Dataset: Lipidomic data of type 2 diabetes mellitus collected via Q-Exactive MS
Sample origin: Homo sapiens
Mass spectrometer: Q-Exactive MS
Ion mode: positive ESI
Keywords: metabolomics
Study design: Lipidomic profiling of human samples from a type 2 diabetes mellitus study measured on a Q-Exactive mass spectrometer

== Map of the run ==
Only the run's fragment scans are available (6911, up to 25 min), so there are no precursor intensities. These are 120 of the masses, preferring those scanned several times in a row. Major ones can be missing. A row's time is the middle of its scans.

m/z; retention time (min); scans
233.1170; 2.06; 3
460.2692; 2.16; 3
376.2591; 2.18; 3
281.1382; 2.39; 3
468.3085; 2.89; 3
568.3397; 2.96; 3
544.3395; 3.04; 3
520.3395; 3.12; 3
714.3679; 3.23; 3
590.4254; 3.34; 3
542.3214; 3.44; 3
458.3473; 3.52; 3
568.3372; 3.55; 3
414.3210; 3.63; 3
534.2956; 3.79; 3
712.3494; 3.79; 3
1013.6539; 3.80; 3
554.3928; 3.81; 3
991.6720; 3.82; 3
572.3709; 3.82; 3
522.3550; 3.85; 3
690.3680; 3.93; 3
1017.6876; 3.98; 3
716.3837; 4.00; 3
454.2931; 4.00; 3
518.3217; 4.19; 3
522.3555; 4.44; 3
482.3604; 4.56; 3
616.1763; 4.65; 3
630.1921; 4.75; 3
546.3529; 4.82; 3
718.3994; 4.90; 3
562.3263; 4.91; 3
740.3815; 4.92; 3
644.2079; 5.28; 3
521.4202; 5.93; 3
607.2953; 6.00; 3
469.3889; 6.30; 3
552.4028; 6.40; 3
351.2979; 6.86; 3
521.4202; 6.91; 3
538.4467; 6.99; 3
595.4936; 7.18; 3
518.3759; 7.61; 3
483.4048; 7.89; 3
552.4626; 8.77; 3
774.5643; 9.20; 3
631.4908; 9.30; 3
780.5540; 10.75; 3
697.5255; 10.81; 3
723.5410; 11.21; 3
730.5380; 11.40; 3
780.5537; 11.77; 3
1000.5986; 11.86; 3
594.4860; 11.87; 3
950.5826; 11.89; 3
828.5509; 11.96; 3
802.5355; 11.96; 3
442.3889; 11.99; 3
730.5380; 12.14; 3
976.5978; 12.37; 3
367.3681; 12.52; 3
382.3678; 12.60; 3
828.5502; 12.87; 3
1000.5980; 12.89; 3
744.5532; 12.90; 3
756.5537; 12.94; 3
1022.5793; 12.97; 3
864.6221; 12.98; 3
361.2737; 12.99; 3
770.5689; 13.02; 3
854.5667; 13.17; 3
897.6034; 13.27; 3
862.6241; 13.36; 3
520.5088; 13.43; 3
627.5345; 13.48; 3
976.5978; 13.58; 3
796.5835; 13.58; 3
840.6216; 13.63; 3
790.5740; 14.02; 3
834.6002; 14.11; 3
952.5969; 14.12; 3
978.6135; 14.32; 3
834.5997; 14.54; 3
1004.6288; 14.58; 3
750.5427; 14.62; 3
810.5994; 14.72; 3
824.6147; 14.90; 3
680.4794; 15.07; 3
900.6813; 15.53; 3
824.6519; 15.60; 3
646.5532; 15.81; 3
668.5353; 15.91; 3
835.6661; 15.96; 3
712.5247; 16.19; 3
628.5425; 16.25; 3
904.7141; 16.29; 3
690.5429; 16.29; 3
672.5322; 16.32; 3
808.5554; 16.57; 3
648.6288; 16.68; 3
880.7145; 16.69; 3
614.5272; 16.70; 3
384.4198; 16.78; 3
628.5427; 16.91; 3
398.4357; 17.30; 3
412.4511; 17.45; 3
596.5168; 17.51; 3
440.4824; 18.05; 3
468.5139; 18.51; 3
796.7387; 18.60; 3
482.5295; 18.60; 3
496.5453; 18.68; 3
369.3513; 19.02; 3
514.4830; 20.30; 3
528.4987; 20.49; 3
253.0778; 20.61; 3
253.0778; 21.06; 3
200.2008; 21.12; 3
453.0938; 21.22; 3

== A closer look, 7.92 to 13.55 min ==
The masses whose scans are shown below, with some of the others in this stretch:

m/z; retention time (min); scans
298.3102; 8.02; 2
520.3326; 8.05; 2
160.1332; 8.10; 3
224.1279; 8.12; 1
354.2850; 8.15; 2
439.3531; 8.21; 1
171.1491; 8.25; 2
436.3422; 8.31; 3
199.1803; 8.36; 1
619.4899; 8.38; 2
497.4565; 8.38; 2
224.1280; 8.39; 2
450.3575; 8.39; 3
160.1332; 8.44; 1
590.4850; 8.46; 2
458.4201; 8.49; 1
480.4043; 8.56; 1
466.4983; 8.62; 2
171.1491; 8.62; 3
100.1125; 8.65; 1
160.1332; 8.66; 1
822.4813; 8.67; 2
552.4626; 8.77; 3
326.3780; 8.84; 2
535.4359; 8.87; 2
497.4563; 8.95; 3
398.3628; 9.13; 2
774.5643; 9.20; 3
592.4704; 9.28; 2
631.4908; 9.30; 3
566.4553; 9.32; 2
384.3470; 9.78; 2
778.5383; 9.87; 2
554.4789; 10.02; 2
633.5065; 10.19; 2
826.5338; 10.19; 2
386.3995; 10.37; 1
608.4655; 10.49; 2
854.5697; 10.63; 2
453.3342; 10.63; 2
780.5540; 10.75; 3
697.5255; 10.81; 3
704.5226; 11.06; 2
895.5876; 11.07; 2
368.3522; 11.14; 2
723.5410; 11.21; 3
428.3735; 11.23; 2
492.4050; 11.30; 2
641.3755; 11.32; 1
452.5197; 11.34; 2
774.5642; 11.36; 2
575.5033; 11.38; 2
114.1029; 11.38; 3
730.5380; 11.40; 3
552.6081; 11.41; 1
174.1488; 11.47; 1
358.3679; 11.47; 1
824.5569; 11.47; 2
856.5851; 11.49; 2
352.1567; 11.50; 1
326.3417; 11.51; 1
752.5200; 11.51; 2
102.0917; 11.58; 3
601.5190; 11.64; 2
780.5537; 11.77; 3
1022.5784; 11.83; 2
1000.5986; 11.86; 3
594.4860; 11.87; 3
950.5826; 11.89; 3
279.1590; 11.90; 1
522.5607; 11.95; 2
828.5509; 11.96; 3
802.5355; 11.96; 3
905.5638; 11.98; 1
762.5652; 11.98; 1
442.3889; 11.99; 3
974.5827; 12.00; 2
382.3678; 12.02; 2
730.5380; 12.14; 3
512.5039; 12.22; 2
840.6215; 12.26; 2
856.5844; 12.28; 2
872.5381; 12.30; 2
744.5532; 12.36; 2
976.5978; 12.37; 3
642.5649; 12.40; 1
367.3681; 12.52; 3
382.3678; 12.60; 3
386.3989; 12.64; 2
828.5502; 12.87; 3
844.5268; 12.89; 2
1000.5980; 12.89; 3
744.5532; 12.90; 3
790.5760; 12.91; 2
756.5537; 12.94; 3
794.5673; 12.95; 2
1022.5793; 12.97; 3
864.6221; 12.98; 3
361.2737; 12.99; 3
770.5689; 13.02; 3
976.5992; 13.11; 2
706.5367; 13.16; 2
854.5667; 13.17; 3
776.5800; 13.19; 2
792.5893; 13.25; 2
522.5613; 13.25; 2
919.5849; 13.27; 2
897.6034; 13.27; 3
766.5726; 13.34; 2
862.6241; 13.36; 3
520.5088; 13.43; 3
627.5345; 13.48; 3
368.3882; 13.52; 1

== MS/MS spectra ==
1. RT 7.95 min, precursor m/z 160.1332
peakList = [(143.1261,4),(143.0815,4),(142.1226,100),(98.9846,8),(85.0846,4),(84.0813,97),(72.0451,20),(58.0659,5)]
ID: Ion formula C8H18NO2+; adduct and structure open. Estimated probability 1.00.
Peak formulas, by exact mass:
m/z 142.1226 C8H16NO+ (loss of H2O)
m/z 84.0813 C5H10N+ (loss of C3H8O2)
m/z 72.0451 C3H6NO+ (loss of C5H12O)
m/z 58.0659 C3H8N+

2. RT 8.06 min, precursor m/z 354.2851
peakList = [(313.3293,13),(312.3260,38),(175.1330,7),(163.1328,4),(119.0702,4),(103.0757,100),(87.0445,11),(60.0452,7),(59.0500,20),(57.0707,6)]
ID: Ion C17H40NO6+, likely [M+NH4]+ of C17H36O6; structure open. Estimated probability 0.91. Class: Organooxygen compounds.
Chance of each structure for C17H36O6 [M+NH4]+:
CCCCOCCOCCOCOCCOCCOCCCC: 0.41
something else: 0.59
Peak formulas, by exact mass:
m/z 175.1330 C9H19O3+
m/z 103.0757 C5H11O2+
m/z 87.0445 C4H7O2+
m/z 59.0500 C3H7O+
m/z 57.0707 C4H9+

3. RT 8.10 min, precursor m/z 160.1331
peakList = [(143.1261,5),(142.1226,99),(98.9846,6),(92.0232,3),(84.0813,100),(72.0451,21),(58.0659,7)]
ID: Ion formula C8H18NO2+; adduct and structure open. Estimated probability 1.00.
Peak formulas, by exact mass:
m/z 142.1226 C8H16NO+ (loss of H2O)
m/z 84.0813 C5H10N+ (loss of C3H8O2)
m/z 72.0451 C3H6NO+ (loss of C5H12O)
m/z 58.0659 C3H8N+

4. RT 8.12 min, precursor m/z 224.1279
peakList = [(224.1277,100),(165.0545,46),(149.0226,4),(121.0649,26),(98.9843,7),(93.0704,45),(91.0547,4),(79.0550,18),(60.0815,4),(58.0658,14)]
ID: Ion formula C12H18NO3+; adduct and structure open. Estimated probability 1.00.
Chance of each structure for C12H18NO3 [M]+:
tyrosine betaine, C[N+](C)(C)C(Cc1ccc(O)cc1)C(=O)O: 0.10
C[N+](C)(C)CC(OC(=O)O)c1ccccc1 (in silico): 0.05
something else: 0.85
Peak formulas, by exact mass:
m/z 224.1277 C12H18NO3+ precursor
m/z 165.0545 C9H9O3+ (loss of C3H9N)
m/z 121.0649 C8H9O+
m/z 93.0704 C7H9+
m/z 91.0547 C7H7+
m/z 79.0550 C6H7+
m/z 60.0815 C3H10N+
m/z 58.0658 C3H8N+

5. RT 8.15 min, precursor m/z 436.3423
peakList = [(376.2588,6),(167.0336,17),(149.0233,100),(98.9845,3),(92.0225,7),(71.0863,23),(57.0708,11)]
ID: Ion C26H46NO4+, likely [M+NH4]+ of C26H42O4; structure open. Estimated probability 0.91. Class: Benzene and substituted derivatives.
Chance of each structure for C26H42O4 [M+NH4]+:
Dinonyl phthalate, CCCCCCCCCOC(=O)c1ccccc1C(=O)OCCCCCCCCC: 0.11
Octyl decyl phthalate, CCCCCCCCCCOC(=O)c1ccccc1C(=O)OCCCCCCCC: 0.05
1-O-heptyl 2-O-undecyl benzene-1,2-dicarboxylate, CCCCCCCCCCCOC(=O)c1ccccc1C(=O)OCCCCCCC: 0.04
bis(2-ethylheptyl) benzene-1,2-dicarboxylate, CCCCCC(CC)COC(=O)c1ccccc1C(=O)OCC(CC)CCCCC: 0.03
something else: 0.77
Peak formulas, by exact mass:
m/z 167.0336 C8H7O4+
m/z 149.0233 C8H5O3+
m/z 71.0863 C5H11+
m/z 57.0708 C4H9+

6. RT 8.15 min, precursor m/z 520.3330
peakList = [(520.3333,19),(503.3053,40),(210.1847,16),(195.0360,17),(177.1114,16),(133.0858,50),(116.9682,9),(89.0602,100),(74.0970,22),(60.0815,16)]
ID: Ion formula C22H50NO12+; adduct and structure open. Estimated probability 0.94. Class: Organooxygen compounds.
Peak formulas, by exact mass:
m/z 520.3333 C22H50NO12+ precursor
m/z 133.0858 C6H13O3+
m/z 89.0602 C4H9O2+

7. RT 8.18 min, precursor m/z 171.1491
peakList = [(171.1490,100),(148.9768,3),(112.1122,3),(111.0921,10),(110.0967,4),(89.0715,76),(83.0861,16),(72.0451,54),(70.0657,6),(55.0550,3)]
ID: Ion C9H19N2O+, likely [M+H]+ of C9H18N2O; structure open. Estimated probability 0.92.
Chance of each structure for C9H18N2O [M+H]+:
3-Cyclohexyl-1,1-dimethylurea, CN(C)C(=O)NC1CCCCC1: 0.28
something else: 0.72
Peak formulas, by exact mass:
m/z 171.1490 C9H19N2O+ precursor
m/z 112.1122 C7H14N+ (loss of C2H5NO)
m/z 111.0921 C6H11N2+ (loss of C3H8O)
m/z 110.0967 C7H12N+ (loss of C2H7NO)
m/z 89.0715 C3H9N2O+ (loss of C6H10)
m/z 83.0861 C6H11+ (loss of C3H8N2O)
m/z 72.0451 C3H6NO+ (loss of C6H13N)
m/z 70.0657 C4H8N+

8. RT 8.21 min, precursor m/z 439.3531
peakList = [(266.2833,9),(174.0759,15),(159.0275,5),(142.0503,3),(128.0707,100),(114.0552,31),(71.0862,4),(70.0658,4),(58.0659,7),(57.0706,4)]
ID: Tentative composition C25H47N2O4+. Estimated probability 0.53.
Peak formulas, by exact mass:
m/z 174.0759 C7H12NO4+
m/z 128.0707 C6H10NO2+
m/z 114.0552 C5H8NO2+
m/z 70.0658 C4H8N+
m/z 58.0659 C3H8N+
m/z 57.0706 C4H9+

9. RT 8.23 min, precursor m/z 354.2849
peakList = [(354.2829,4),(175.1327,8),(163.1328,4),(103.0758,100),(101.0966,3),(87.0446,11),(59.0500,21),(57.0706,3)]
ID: Ion C17H40NO6+, likely [M+NH4]+ of C17H36O6; structure open. Estimated probability 0.95. Class: Organooxygen compounds.
Chance of each structure for C17H36O6 [M+NH4]+:
CCCCOCCOCCOCOCCOCCOCCCC: 0.42
something else: 0.58
Peak formulas, by exact mass:
m/z 354.2829 C17H40NO6+ precursor
m/z 175.1327 C9H19O3+
m/z 103.0758 C5H11O2+
m/z 87.0446 C4H7O2+
m/z 59.0500 C3H7O+

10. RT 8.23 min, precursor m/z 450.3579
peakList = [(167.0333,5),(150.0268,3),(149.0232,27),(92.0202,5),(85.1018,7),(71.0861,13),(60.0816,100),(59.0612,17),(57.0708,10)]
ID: Ion formula C27H48NO4+; adduct and structure open. This ion alone may not settle the call. Estimated probability 0.96.
Peak formulas, by exact mass:
m/z 149.0232 C8H5O3+
m/z 85.1018 C6H13+
m/z 71.0861 C5H11+
m/z 57.0708 C4H9+

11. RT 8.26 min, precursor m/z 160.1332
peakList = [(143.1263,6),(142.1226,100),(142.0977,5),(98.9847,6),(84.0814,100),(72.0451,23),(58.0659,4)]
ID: Ion formula C8H18NO2+; adduct and structure open. Estimated probability 1.00.
Peak formulas, by exact mass:
m/z 142.1226 C8H16NO+ (loss of H2O)
m/z 84.0814 C5H10N+ (loss of C3H8O2)
m/z 72.0451 C3H6NO+ (loss of C5H12O)
m/z 58.0659 C3H8N+

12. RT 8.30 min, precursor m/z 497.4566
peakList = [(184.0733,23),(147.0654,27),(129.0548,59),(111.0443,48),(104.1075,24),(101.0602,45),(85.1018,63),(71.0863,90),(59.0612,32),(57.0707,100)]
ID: Ion formula C31H61O4+; adduct and structure open. Estimated probability 0.99. Class: Fatty Acyls.
Peak formulas, by exact mass:
m/z 147.0654 C6H11O4+
m/z 129.0548 C6H9O3+
m/z 111.0443 C6H7O2+
m/z 101.0602 C5H9O2+
m/z 85.1018 C6H13+
m/z 71.0863 C5H11+
m/z 57.0707 C4H9+

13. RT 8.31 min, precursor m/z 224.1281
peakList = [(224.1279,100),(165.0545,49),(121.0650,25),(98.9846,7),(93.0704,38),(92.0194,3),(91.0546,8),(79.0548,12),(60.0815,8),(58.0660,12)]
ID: Ion formula C12H18NO3+; adduct and structure open. Estimated probability 1.00.
Chance of each structure for C12H18NO3 [M]+:
tyrosine betaine, C[N+](C)(C)C(Cc1ccc(O)cc1)C(=O)O: 0.10
C[N+](C)(C)CC(OC(=O)O)c1ccccc1 (in silico): 0.05
something else: 0.85
Peak formulas, by exact mass:
m/z 224.1279 C12H18NO3+ precursor
m/z 165.0545 C9H9O3+ (loss of C3H9N)
m/z 121.0650 C8H9O+
m/z 93.0704 C7H9+
m/z 91.0546 C7H7+
m/z 79.0548 C6H7+
m/z 60.0815 C3H10N+
m/z 58.0660 C3H8N+

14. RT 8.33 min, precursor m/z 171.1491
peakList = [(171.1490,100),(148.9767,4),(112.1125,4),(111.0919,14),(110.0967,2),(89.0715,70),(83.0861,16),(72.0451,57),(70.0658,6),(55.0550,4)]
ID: Ion C9H19N2O+, likely [M+H]+ of C9H18N2O; structure open. Estimated probability 0.92.
Chance of each structure for C9H18N2O [M+H]+:
3-Cyclohexyl-1,1-dimethylurea, CN(C)C(=O)NC1CCCCC1: 0.28
something else: 0.72
Peak formulas, by exact mass:
m/z 171.1490 C9H19N2O+ precursor
m/z 112.1125 C7H14N+ (loss of C2H5NO)
m/z 111.0919 C6H11N2+ (loss of C3H8O)
m/z 89.0715 C3H9N2O+ (loss of C6H10)
m/z 83.0861 C6H11+ (loss of C3H8N2O)
m/z 72.0451 C3H6NO+ (loss of C6H13N)
m/z 70.0658 C4H8N+
m/z 55.0550 C4H7+

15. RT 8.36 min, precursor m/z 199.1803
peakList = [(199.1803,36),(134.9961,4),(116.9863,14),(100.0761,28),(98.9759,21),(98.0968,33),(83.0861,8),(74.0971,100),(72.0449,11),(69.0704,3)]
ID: Ion C11H23N2O+, likely [M+H]+ of C11H22N2O; structure open. Estimated probability 0.97.
Chance of each structure for C11H22N2O [M+H]+:
3-cyclohexyl-1,1-diethylurea, CCN(CC)C(=O)NC1CCCCC1: 0.14
something else: 0.86
Peak formulas, by exact mass:
m/z 199.1803 C11H23N2O+ precursor
m/z 100.0761 C5H10NO+ (loss of C6H13N)
m/z 98.0968 C6H12N+
m/z 83.0861 C6H11+
m/z 74.0971 C4H12N+
m/z 72.0449 C3H6NO+

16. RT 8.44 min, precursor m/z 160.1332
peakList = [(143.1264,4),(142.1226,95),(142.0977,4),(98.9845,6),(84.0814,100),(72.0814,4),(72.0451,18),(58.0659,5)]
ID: Ion formula C8H18NO2+; adduct and structure open. Estimated probability 1.00.
Peak formulas, by exact mass:
m/z 142.1226 C8H16NO+ (loss of H2O)
m/z 84.0814 C5H10N+ (loss of C3H8O2)
m/z 72.0814 C4H10N+ (loss of C4H8O2)
m/z 72.0451 C3H6NO+ (loss of C5H12O)
m/z 58.0659 C3H8N+

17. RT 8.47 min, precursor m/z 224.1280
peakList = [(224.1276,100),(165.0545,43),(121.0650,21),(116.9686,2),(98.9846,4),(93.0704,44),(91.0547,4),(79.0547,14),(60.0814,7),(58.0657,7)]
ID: Ion formula C12H18NO3+; adduct and structure open. Estimated probability 1.00.
Chance of each structure for C12H18NO3 [M]+:
tyrosine betaine, C[N+](C)(C)C(Cc1ccc(O)cc1)C(=O)O: 0.10
C[N+](C)(C)CC(OC(=O)O)c1ccccc1 (in silico): 0.05
something else: 0.85
Peak formulas, by exact mass:
m/z 224.1276 C12H18NO3+ precursor
m/z 165.0545 C9H9O3+ (loss of C3H9N)
m/z 121.0650 C8H9O+
m/z 93.0704 C7H9+
m/z 91.0547 C7H7+
m/z 79.0547 C6H7+
m/z 60.0814 C3H10N+
m/z 58.0657 C3H8N+

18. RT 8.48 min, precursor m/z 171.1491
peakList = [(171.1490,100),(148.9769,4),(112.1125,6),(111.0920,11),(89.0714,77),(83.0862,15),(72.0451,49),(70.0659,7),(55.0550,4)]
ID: Ion C9H19N2O+, likely [M+H]+ of C9H18N2O; structure open. Estimated probability 0.92.
Chance of each structure for C9H18N2O [M+H]+:
3-Cyclohexyl-1,1-dimethylurea, CN(C)C(=O)NC1CCCCC1: 0.28
something else: 0.72
Peak formulas, by exact mass:
m/z 171.1490 C9H19N2O+ precursor
m/z 112.1125 C7H14N+ (loss of C2H5NO)
m/z 111.0920 C6H11N2+ (loss of C3H8O)
m/z 89.0714 C3H9N2O+ (loss of C6H10)
m/z 83.0862 C6H11+ (loss of C3H8N2O)
m/z 72.0451 C3H6NO+ (loss of C6H13N)
m/z 70.0659 C4H8N+
m/z 55.0550 C4H7+

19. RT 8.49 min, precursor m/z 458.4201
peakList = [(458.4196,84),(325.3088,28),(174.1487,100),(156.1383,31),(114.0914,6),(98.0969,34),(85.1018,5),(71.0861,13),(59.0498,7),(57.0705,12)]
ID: Ion formula C27H56NO4+; adduct and structure open. Estimated probability 0.98. Class: Fatty Acyls.
Peak formulas, by exact mass:
m/z 458.4196 C27H56NO4+ precursor
m/z 174.1487 C9H20NO2+
m/z 156.1383 C9H18NO+
m/z 114.0914 C6H12NO+
m/z 98.0969 C6H12N+
m/z 85.1018 C6H13+
m/z 71.0861 C5H11+
m/z 59.0498 C3H7O+
m/z 57.0705 C4H9+

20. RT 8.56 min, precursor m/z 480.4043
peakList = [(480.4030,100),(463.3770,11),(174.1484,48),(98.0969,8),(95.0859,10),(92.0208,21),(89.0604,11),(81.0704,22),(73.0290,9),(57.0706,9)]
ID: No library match. No confident formula. Fragments with one fitting formula: 98.0969 C6H12N+, 95.0859 C7H11+, 89.0604 C4H9O2+, 81.0704 C6H9+, 73.0290 C3H5O2+. Often a marker: 89.0604 (polyethylene glycol unit); isomers are possible.

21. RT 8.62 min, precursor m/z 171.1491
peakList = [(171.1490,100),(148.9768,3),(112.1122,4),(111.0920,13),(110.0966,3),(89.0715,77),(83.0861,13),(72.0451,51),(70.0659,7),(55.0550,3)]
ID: Ion C9H19N2O+, likely [M+H]+ of C9H18N2O; structure open. Estimated probability 0.92.
Chance of each structure for C9H18N2O [M+H]+:
3-Cyclohexyl-1,1-dimethylurea, CN(C)C(=O)NC1CCCCC1: 0.28
something else: 0.72
Peak formulas, by exact mass:
m/z 171.1490 C9H19N2O+ precursor
m/z 112.1122 C7H14N+ (loss of C2H5NO)
m/z 111.0920 C6H11N2+ (loss of C3H8O)
m/z 89.0715 C3H9N2O+ (loss of C6H10)
m/z 83.0861 C6H11+ (loss of C3H8N2O)
m/z 72.0451 C3H6NO+ (loss of C6H13N)
m/z 70.0659 C4H8N+
m/z 55.0550 C4H7+

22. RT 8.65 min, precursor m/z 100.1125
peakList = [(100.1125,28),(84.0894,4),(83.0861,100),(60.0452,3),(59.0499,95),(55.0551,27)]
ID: Ion formula C6H14N+; adduct and structure open. Estimated probability 0.97.
Peak formulas, by exact mass:
m/z 100.1125 C6H14N+ precursor
m/z 83.0861 C6H11+ (loss of NH3)
m/z 55.0551 C4H7+ (loss of C2H7N)

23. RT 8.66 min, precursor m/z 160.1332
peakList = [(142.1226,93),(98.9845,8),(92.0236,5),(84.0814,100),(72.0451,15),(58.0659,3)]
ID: Ion formula C8H18NO2+; adduct and structure open. Estimated probability 1.00.
Peak formulas, by exact mass:
m/z 142.1226 C8H16NO+ (loss of H2O)
m/z 84.0814 C5H10N+ (loss of C3H8O2)
m/z 72.0451 C3H6NO+ (loss of C5H12O)

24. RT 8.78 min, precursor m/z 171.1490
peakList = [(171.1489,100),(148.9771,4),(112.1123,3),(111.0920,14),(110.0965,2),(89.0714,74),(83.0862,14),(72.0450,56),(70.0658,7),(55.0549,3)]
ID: Ion C9H19N2O+, likely [M+H]+ of C9H18N2O; structure open. Estimated probability 0.92.
Chance of each structure for C9H18N2O [M+H]+:
3-Cyclohexyl-1,1-dimethylurea, CN(C)C(=O)NC1CCCCC1: 0.28
something else: 0.72
Peak formulas, by exact mass:
m/z 171.1489 C9H19N2O+ precursor
m/z 112.1123 C7H14N+ (loss of C2H5NO)
m/z 111.0920 C6H11N2+ (loss of C3H8O)
m/z 89.0714 C3H9N2O+ (loss of C6H10)
m/z 83.0862 C6H11+ (loss of C3H8N2O)
m/z 72.0450 C3H6NO+ (loss of C6H13N)
m/z 70.0658 C4H8N+
m/z 55.0549 C4H7+

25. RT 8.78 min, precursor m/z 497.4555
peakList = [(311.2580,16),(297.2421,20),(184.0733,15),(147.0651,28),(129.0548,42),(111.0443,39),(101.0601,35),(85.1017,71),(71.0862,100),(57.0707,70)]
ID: Ion formula C31H61O4+; adduct and structure open. Estimated probability 0.99. Class: Fatty Acyls.
Peak formulas, by exact mass:
m/z 147.0651 C6H11O4+
m/z 129.0548 C6H9O3+
m/z 111.0443 C6H7O2+
m/z 101.0601 C5H9O2+
m/z 85.1017 C6H13+
m/z 71.0862 C5H11+
m/z 57.0707 C4H9+

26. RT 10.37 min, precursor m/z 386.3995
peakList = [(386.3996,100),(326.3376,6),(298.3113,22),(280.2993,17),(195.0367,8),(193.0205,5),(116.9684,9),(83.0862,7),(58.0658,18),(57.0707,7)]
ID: Tentative composition C24H52NO2+.

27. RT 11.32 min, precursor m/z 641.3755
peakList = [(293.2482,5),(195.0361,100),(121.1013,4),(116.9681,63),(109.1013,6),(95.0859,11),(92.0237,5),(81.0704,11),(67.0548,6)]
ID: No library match. No confident formula. Fragments with one fitting formula: 109.1013 C8H13+, 95.0859 C7H11+, 81.0704 C6H9+, 67.0548 C5H7+.

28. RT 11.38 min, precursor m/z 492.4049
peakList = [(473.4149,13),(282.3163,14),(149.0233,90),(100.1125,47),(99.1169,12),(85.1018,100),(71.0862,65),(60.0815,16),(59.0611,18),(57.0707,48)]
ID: Tentative composition C30H54NO4+. Estimated probability 0.82. Class: Benzene and substituted derivatives.
Peak formulas, by exact mass:
m/z 282.3163 C19H40N+
m/z 149.0233 C8H5O3+
m/z 99.1169 C7H15+
m/z 85.1018 C6H13+
m/z 71.0862 C5H11+
m/z 57.0707 C4H9+

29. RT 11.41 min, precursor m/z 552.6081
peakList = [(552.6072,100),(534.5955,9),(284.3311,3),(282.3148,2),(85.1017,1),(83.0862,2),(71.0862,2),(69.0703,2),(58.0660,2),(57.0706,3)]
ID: Ion C37H78NO+, likely [M+H]+ of C37H77NO; structure open. Estimated probability 0.85.
Chance of each structure for C37H77NO [M+H]+:
CCCCCCCCCCCCCCCCCCN(C)CC(O)CCCCCCCCCCCCCCCC (in silico): 0.12
something else: 0.88
Peak formulas, by exact mass:
m/z 552.6072 C37H78NO+ precursor
m/z 284.3311 C19H42N+
m/z 85.1017 C6H13+
m/z 83.0862 C6H11+
m/z 71.0862 C5H11+
m/z 69.0703 C5H9+
m/z 58.0660 C3H8N+
m/z 57.0706 C4H9+

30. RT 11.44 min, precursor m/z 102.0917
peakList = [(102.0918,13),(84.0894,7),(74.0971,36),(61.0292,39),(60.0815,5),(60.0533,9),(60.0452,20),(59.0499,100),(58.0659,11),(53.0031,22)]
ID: Tentative composition C5H12NO+. Estimated probability 0.90.
Peak formulas, by exact mass:
m/z 102.0918 C5H12NO+ precursor
m/z 74.0971 C4H12N+ (loss of CO)
m/z 60.0815 C3H10N+ (loss of C2H2O)
m/z 60.0452 C2H6NO+ (loss of C3H6)
m/z 59.0499 C3H7O+ (loss of C2H5N)
m/z 58.0659 C3H8N+ (loss of C2H4O)

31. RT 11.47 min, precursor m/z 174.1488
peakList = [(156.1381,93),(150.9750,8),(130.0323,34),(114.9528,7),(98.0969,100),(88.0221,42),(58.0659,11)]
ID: Ion formula C9H20NO2+; adduct and structure open. Estimated probability 1.00.
Peak formulas, by exact mass:
m/z 156.1381 C9H18NO+ (loss of H2O)
m/z 98.0969 C6H12N+ (loss of C3H8O2)
m/z 58.0659 C3H8N+

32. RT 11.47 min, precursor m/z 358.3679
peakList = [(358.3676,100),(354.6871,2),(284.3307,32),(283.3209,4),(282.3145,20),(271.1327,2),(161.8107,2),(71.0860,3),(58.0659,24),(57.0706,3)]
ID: Ion formula C22H48NO2+; adduct and structure open. This ion alone may not settle the call.

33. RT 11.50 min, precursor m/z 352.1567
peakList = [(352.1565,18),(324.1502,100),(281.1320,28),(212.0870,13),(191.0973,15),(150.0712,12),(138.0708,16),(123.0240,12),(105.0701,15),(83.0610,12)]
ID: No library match. No confident formula. Fragments with one fitting formula: 105.0701 C8H9+, 83.0610 C4H7N2+.

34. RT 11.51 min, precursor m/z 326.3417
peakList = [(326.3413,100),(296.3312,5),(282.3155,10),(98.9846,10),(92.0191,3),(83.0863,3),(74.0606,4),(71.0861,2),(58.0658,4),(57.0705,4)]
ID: Ion C21H44NO+, likely [M+H]+ of C21H43NO; structure open. Estimated probability 0.75.
Peak formulas, by exact mass:
m/z 326.3413 C21H44NO+ precursor
m/z 296.3312 C20H42N+ (loss of CH2O)
m/z 282.3155 C19H40N+ (loss of C2H4O)
m/z 83.0863 C6H11+
m/z 74.0606 C3H8NO+
m/z 71.0861 C5H11+
m/z 58.0658 C3H8N+
m/z 57.0705 C4H9+

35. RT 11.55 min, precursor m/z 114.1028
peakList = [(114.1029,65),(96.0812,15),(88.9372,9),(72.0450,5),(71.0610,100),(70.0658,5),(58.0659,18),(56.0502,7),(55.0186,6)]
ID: Ion C5H12N3+, likely [M+H]+ of C5H11N3; structure open. Estimated probability 0.73.
Peak formulas, by exact mass:
m/z 114.1029 C5H12N3+ precursor
m/z 71.0610 C3H7N2+ (loss of C2H5N)
m/z 70.0658 C4H8N+ (loss of CH4N2)
m/z 58.0659 C3H8N+ (loss of C2H4N2)
m/z 56.0502 C3H6N+ (loss of C2H6N2)

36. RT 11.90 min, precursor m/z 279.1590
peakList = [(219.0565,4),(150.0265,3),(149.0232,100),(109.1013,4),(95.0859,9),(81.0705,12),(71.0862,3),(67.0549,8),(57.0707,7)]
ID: Tentatively Dibutyl phthalate, CCCCOC(=O)c1ccccc1C(=O)OCCCC or a related isomer (C16H22O4, [M+H]+). Estimated probability 0.66. Class: Benzene and substituted derivatives.
Peak formulas, by exact mass:
m/z 149.0232 C8H5O3+
m/z 95.0859 C7H11+
m/z 81.0705 C6H9+
m/z 67.0549 C5H7+
m/z 57.0707 C4H9+

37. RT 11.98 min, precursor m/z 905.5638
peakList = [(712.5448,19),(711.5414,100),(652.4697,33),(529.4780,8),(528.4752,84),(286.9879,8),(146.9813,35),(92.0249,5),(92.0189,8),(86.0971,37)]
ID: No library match. No confident formula. Fragments with one fitting formula: 92.0249 C4H2N3+, 86.0971 C5H12N+.

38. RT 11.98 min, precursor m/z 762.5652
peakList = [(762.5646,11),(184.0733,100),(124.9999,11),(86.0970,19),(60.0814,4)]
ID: A weak lead: PC 33:1;O, C41H81NO9P, [M]+. Estimated probability 0.87.
Peak formulas, by exact mass:
m/z 762.5646 C41H81NO9P+ precursor
m/z 184.0733 C5H15NO4P+
m/z 124.9999 C2H6O4P+
m/z 86.0970 C5H12N+
m/z 60.0814 C3H10N+

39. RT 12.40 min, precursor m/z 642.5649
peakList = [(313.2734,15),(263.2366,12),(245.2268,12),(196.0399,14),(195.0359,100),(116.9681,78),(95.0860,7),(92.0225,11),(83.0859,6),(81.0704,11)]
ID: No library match. No confident formula. Fragments with one fitting formula: 95.0860 C7H11+, 83.0859 C6H11+, 81.0704 C6H9+.

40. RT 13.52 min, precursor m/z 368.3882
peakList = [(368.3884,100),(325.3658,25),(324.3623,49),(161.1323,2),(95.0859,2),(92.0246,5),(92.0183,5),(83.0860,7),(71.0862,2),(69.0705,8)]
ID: Ion formula C24H50NO+; adduct and structure open.

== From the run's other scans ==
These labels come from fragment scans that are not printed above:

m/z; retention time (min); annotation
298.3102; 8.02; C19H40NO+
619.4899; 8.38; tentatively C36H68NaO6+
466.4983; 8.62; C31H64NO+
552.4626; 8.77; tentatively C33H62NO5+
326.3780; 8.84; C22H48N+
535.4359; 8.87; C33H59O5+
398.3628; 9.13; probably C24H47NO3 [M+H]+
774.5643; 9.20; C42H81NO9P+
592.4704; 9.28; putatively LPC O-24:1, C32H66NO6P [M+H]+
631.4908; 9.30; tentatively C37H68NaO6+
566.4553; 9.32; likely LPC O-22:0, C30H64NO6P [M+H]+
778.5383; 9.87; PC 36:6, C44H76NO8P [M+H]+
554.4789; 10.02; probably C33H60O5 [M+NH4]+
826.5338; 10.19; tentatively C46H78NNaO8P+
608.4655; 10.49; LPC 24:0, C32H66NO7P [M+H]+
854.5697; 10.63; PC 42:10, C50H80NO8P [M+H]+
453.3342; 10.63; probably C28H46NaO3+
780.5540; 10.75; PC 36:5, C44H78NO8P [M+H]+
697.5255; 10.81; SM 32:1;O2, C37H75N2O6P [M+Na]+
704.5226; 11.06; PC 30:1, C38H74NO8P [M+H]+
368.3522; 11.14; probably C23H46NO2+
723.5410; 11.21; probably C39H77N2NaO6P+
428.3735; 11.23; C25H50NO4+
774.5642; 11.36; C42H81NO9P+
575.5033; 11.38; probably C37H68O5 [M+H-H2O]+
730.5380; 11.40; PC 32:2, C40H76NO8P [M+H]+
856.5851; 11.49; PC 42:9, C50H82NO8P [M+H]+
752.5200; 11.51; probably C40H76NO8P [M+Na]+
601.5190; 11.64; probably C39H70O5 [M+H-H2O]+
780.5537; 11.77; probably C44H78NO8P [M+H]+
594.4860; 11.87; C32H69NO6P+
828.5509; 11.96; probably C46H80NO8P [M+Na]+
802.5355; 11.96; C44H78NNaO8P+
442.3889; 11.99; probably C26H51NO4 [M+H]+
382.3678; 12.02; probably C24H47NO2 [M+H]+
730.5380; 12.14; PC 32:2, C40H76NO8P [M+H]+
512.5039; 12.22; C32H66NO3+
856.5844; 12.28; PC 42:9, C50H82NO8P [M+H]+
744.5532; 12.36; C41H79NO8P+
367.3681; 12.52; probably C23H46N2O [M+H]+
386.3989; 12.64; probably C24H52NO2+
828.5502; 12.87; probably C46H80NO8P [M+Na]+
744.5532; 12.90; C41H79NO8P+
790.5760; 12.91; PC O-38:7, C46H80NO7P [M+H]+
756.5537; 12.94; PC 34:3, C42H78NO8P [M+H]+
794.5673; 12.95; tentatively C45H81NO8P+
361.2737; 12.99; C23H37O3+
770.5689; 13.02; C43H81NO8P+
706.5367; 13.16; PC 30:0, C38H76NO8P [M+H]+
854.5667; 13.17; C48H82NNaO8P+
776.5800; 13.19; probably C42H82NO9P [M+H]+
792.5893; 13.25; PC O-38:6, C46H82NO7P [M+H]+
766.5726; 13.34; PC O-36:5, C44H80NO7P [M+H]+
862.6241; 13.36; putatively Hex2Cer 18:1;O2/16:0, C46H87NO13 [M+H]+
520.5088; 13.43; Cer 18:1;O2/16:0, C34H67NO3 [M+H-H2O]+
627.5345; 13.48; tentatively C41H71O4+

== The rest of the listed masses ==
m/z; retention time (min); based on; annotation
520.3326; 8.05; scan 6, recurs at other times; C22H50NO12+ (perhaps background, or a peak's tail)
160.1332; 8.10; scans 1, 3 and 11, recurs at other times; C8H18NO2+ (perhaps background, or a peak's tail)
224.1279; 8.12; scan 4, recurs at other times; C12H18NO3+ (perhaps background, or a peak's tail)
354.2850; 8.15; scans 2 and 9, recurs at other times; probably C17H36O6 [M+NH4]+ (perhaps background, or a peak's tail)
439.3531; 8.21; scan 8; tentatively C25H47N2O4+
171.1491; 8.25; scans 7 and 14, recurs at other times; probably C9H18N2O [M+H]+ (perhaps background, or a peak's tail)
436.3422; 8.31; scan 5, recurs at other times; probably C26H42O4 [M+NH4]+ (perhaps background, or a peak's tail)
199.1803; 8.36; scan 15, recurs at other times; probably C11H22N2O [M+H]+ (perhaps background, or a peak's tail)
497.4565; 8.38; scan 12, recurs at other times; C31H61O4+ (perhaps background, or a peak's tail)
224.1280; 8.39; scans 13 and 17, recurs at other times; C12H18NO3+ (perhaps background, or a peak's tail)
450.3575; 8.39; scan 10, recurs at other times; probably C27H48NO4+ (perhaps background, or a peak's tail)
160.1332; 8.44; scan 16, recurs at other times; C8H18NO2+ (perhaps background, or a peak's tail)
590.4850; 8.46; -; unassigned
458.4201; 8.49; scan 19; C27H56NO4+
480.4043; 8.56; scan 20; unassigned
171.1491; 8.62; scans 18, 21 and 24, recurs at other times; probably C9H18N2O [M+H]+ (perhaps background, or a peak's tail)
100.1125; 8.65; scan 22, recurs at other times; C6H14N+ (perhaps background, or a peak's tail)
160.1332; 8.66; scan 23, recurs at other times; C8H18NO2+ (perhaps background, or a peak's tail)
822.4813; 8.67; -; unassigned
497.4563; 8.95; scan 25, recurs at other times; C31H61O4+ (perhaps background, or a peak's tail)
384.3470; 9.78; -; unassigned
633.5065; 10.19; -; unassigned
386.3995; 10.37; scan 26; tentatively C24H52NO2+
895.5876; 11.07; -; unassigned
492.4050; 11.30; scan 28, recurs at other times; tentatively C30H54NO4+ (perhaps background, or a peak's tail)
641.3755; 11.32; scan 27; unassigned
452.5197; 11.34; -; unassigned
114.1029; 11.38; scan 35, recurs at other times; probably C5H11N3 [M+H]+ (perhaps background, or a peak's tail)
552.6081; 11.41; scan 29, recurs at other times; probably C37H77NO [M+H]+ (perhaps background, or a peak's tail)
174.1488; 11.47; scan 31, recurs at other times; C9H20NO2+ (perhaps background, or a peak's tail)
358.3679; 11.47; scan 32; probably C22H48NO2+
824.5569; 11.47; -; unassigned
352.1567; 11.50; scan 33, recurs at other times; unassigned (perhaps background, or a peak's tail)
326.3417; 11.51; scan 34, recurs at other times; probably C21H43NO [M+H]+ (perhaps background, or a peak's tail)
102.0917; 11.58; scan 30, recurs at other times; tentatively C5H12NO+ (perhaps background, or a peak's tail)
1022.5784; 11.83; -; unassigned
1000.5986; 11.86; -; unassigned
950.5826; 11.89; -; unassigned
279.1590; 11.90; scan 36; tentatively Dibutyl phthalate or an isomer, C16H22O4 [M+H]+, usually a lab contaminant
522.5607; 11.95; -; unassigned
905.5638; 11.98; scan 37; unassigned
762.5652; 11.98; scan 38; tentatively PC 33:1;O, C41H81NO9P [M]+
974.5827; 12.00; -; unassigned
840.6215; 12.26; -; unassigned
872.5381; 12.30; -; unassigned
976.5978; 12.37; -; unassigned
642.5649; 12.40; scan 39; unassigned
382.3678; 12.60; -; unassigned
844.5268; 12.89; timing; probably [M+K]+ of the molecule that gives 828.5502 (C46H80NO8P)
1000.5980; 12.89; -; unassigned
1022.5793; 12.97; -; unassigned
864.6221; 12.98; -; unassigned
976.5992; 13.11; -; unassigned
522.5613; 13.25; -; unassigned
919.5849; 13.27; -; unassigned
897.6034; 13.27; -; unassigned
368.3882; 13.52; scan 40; probably C24H50NO+

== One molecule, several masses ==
- At 12.87 min, 2 masses probably come from one molecule, C46H80NO8P: 828.5502 [M+Na]+ and 844.5268 [M+K]+.